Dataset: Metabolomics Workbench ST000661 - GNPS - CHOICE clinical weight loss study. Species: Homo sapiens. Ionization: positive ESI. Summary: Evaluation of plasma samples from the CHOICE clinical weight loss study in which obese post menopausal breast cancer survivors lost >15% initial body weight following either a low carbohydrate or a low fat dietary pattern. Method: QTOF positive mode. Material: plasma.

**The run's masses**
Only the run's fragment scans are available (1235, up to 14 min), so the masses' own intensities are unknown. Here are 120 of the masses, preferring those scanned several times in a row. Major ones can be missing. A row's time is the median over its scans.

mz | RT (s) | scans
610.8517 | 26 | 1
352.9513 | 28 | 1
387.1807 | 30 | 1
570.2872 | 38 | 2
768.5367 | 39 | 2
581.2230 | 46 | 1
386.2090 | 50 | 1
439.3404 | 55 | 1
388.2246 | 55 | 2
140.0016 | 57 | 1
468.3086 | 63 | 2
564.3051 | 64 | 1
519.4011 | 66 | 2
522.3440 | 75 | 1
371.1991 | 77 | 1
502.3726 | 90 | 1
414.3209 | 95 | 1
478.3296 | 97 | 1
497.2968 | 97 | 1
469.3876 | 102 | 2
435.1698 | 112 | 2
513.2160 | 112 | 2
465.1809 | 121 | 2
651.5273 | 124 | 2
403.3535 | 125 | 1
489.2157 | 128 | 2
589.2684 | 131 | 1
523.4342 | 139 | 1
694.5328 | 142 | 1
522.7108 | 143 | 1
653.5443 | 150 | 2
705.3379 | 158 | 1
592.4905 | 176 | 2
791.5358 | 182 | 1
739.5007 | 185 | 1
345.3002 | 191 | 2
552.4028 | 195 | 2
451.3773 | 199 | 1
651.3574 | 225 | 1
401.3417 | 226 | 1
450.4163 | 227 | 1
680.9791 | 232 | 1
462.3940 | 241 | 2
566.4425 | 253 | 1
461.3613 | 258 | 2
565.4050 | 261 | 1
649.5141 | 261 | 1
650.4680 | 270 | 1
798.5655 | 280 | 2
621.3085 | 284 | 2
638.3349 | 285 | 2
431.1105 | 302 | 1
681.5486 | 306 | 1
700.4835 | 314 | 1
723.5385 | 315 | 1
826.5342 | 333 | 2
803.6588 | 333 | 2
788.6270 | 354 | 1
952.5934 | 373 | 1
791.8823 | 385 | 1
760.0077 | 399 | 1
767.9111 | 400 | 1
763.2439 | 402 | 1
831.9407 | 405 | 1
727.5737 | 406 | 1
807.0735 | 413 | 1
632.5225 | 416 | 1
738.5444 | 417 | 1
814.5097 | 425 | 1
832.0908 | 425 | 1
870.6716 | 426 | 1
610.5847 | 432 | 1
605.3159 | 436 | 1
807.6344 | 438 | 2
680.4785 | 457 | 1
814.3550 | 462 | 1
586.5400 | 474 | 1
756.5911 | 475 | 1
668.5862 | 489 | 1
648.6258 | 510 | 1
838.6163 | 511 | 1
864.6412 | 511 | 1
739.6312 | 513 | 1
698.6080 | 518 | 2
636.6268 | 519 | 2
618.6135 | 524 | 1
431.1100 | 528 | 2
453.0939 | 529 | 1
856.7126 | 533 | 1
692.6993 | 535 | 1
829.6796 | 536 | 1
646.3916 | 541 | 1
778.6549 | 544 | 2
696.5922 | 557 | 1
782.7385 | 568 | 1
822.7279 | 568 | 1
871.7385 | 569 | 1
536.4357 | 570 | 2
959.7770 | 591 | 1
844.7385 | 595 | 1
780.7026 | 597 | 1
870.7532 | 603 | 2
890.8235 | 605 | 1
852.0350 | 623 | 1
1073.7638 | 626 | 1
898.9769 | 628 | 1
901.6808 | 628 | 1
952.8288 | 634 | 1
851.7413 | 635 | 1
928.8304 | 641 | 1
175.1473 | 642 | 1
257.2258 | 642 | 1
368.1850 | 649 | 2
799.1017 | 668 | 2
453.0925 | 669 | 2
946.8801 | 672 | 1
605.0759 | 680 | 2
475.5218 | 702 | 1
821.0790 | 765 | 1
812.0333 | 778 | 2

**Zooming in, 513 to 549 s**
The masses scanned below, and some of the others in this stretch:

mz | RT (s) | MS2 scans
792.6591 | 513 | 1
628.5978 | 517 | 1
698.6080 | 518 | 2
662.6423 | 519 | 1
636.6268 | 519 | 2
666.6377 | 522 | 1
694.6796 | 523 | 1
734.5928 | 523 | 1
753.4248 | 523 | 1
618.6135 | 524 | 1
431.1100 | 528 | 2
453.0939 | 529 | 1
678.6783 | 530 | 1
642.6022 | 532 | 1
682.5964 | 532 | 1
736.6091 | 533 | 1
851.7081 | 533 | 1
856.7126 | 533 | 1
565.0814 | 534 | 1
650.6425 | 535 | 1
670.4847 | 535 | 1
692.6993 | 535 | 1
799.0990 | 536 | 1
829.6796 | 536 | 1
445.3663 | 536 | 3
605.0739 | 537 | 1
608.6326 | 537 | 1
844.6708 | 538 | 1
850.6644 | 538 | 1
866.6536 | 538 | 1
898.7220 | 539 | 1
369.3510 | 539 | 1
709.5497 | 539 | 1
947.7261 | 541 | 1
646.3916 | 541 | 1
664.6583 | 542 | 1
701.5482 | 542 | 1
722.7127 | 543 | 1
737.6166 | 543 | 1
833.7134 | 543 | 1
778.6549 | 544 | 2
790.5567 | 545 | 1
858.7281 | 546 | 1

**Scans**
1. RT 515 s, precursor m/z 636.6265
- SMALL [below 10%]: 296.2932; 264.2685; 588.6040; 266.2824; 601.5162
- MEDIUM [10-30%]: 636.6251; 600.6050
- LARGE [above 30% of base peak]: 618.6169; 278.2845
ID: Likely formula C41H81NO3 ([M+H]+, ion C41H82NO3+). Class: Sphingolipids.
Assigned peaks:
  m/z 264.2685 C18H34N+
  m/z 278.2845 C19H36N+
  m/z 296.2932 C19H38NO+
  m/z 588.6040 C40H78NO+
  m/z 600.6050 C41H78NO+
  m/z 618.6169 C41H80NO2+
  m/z 636.6251 C41H82NO3+ (precursor)

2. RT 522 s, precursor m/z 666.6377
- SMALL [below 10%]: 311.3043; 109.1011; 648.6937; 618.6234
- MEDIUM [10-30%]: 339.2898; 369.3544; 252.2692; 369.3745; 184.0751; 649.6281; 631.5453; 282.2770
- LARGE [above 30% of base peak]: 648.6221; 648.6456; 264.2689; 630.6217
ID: Ion formula C42H84NO4+; adduct and structure open. This scan alone may not settle the call.

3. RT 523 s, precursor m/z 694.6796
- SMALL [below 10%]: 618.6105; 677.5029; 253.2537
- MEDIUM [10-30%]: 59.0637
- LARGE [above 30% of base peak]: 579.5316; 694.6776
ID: Likely inorganic or metal-containing ion.

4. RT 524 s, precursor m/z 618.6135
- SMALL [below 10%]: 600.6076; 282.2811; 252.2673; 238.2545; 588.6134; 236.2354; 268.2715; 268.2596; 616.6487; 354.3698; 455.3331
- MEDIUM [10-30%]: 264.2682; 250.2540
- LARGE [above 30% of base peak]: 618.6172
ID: Elutes with scan 1, and the two masses fit one molecule, C41H81NO3, as [M+H]+ there and [M+H-H2O]+ here. That would make the ion C41H80NO2+.
Assigned peaks:
  m/z 250.2540 C17H32N+
  m/z 252.2673 C17H34N+
  m/z 264.2682 C18H34N+
  m/z 600.6076 C41H78NO+
  m/z 618.6172 C41H80NO2+ (precursor)

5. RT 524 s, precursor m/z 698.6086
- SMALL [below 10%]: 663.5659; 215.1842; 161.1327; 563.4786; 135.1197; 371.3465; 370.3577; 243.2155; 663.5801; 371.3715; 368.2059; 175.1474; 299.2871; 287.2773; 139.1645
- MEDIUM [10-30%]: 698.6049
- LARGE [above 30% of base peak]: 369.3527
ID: Likely formula C45H76O4 ([M+NH4]+, ion C45H80NO4+). Class: Steroids and steroid derivatives. This scan alone may not settle the call.
Assigned peaks:
  m/z 161.1327 C12H17+
  m/z 369.3527 C27H45+
  m/z 698.6049 C45H80NO4+ (precursor)

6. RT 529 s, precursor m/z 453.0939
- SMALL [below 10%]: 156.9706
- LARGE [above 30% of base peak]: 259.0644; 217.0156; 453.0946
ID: Formula candidates: C17H22N2NaO9S+, score 0.10. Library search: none.

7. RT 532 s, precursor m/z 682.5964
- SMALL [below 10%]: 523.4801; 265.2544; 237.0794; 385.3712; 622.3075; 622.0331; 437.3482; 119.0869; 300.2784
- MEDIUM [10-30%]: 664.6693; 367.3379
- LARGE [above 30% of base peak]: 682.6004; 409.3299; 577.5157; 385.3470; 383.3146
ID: Best ion formula, uncertain: C41H80NO6+.
Assigned peaks:
  m/z 265.2544 C18H33O+
  m/z 367.3379 C27H43+
  m/z 383.3146 C23H43O4+
  m/z 409.3299 C25H45O4+
  m/z 577.5157 C37H69O4+
  m/z 682.6004 C41H80NO6+ (precursor)

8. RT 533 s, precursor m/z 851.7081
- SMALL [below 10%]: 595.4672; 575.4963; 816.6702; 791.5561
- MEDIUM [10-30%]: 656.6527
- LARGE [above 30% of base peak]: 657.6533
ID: Best ion formula, uncertain: C53H96NaO6+.
Assigned peaks:
  m/z 595.4672 C37H64NaO4+

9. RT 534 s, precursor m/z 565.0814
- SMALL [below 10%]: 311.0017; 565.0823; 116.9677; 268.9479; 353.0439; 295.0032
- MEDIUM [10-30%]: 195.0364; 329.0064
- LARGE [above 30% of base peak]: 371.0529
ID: Formula candidates: C27H22N2O8PS+, score 0.10. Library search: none.

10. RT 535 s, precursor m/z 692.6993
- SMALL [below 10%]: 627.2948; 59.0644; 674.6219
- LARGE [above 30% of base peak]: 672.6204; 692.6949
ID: Likely inorganic or metal-containing ion. This scan alone may not settle the call.

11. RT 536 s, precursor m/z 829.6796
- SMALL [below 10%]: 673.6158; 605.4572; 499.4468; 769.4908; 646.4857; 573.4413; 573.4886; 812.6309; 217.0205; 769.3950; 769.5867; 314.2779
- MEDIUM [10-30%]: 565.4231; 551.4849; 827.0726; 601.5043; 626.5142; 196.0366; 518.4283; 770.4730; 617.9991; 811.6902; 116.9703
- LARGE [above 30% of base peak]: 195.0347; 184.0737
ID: Best ion formula, uncertain: C47H94N2O7P+.
Assigned peaks:
  m/z 184.0737 C5H15NO4P+
  m/z 499.4468 C29H59N2O4+
  m/z 565.4231 C30H62O7P+
  m/z 573.4413 C31H62N2O5P+
  m/z 605.4572 C33H66O7P+
  m/z 626.5142 C33H73NO7P+
  m/z 673.6158 C44H81O4+

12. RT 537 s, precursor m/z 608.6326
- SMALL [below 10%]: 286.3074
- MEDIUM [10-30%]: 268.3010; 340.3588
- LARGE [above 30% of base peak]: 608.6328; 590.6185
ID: Likely formula C40H81NO2 ([M+H]+, ion C40H82NO2+).

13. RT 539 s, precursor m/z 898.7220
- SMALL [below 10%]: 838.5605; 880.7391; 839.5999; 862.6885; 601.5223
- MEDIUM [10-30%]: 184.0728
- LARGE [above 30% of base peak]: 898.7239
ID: Level 3: PC 44:2 | C52H100NO8P | [M+H]+.
Assigned peaks:
  m/z 184.0728 C5H15NO4P+
  m/z 601.5223 C39H69O4+
  m/z 898.7239 C52H101NO8P+ (precursor)

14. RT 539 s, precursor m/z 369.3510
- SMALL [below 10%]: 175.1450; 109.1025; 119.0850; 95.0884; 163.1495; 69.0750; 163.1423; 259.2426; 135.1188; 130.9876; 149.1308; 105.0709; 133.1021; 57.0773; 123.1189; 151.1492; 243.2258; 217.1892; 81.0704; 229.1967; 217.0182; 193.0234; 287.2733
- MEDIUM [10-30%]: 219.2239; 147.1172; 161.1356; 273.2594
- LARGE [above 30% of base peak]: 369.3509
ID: Ion formula C27H45+; adduct and structure open.

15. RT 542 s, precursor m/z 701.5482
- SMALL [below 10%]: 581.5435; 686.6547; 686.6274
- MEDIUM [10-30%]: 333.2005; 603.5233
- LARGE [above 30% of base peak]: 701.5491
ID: Ion formula C45H74NaO4+; adduct and structure open. Another ion of the same compound would help confirm this.

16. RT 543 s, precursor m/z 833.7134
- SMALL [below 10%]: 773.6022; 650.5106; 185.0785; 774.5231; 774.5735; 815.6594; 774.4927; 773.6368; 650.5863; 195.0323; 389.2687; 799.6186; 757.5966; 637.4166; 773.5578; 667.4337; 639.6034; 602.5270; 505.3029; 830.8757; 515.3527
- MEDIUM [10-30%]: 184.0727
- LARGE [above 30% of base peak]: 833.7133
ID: Probably PC O-39:1, C47H94NO7P, as [M+NH4]+. This scan alone may not settle the call.
Assigned peaks:
  m/z 184.0727 C5H15NO4P+
  m/z 389.2687 C24H37O4+
  m/z 602.5270 C35H73NO4P+
  m/z 650.5106 C35H73NO7P+
  m/z 650.5863 C37H81NO5P+
  m/z 773.6368 C45H90O7P+
  m/z 833.7133 C47H98N2O7P+ (precursor)

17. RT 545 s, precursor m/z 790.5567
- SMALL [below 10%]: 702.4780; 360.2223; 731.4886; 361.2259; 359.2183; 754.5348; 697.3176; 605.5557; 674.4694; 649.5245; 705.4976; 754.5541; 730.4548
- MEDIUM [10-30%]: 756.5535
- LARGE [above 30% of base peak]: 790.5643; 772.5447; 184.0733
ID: Best ion formula, uncertain: C42H81NO10P+.
Assigned peaks:
  m/z 184.0733 C5H15NO4P+
  m/z 359.2183 C15H36O7P+
  m/z 731.4886 C39H72O10P+
  m/z 754.5348 C42H77NO8P+
  m/z 772.5447 C42H79NO9P+
  m/z 790.5643 C42H81NO10P+ (precursor)

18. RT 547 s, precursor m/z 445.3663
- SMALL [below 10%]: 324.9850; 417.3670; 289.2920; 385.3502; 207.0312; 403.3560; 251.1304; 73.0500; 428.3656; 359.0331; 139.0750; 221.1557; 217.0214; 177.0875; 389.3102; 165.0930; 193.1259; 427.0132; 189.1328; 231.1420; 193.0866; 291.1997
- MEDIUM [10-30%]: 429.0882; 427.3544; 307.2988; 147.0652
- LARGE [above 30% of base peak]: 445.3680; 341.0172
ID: Likely siloxane background ion.

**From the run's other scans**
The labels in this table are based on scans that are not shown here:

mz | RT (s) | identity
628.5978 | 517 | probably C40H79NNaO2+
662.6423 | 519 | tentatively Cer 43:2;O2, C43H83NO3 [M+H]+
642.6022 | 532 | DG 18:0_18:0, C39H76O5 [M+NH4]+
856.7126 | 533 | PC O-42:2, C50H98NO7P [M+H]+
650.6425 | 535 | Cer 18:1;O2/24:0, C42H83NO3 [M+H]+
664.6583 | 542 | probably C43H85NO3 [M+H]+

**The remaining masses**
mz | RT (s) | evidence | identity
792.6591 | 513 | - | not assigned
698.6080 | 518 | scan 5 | probably C45H76O4 [M+NH4]+
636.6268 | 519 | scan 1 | probably C41H81NO3 [M+H]+
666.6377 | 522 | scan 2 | probably C42H84NO4+
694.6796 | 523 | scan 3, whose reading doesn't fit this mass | not assigned
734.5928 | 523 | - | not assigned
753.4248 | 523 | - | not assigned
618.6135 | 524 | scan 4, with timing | probably [M+H-H2O]+ of the molecule that gives 636.6268 (C41H81NO3)
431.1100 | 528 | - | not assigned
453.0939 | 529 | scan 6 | not assigned
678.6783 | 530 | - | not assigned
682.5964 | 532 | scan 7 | tentatively C41H80NO6+
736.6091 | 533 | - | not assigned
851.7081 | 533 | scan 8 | tentatively C53H96NaO6+
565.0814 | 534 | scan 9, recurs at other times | not assigned (perhaps background, or a peak's tail)
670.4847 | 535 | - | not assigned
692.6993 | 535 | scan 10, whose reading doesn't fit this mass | not assigned
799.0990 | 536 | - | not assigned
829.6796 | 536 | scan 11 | tentatively C47H94N2O7P+
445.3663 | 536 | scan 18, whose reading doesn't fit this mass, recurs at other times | not assigned (perhaps background, or a peak's tail)
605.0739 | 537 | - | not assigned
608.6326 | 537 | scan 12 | probably C40H81NO2 [M+H]+
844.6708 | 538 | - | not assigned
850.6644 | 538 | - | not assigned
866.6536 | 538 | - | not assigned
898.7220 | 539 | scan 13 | PC 44:2, C52H100NO8P [M+H]+
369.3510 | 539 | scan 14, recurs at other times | probably C27H45+ (perhaps background, or a peak's tail)
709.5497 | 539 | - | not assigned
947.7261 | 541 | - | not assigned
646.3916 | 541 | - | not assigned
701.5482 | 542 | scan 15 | probably C45H74NaO4+
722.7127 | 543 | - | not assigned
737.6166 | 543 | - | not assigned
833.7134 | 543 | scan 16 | likely PC O-39:1, C47H94NO7P [M+NH4]+
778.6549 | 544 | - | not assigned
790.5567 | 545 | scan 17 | tentatively C42H81NO10P+
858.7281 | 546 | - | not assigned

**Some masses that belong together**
- At 519 s, 2 masses probably come from one molecule, C41H81NO3: 636.6268 [M+H]+ and 618.6135 [M+H-H2O]+.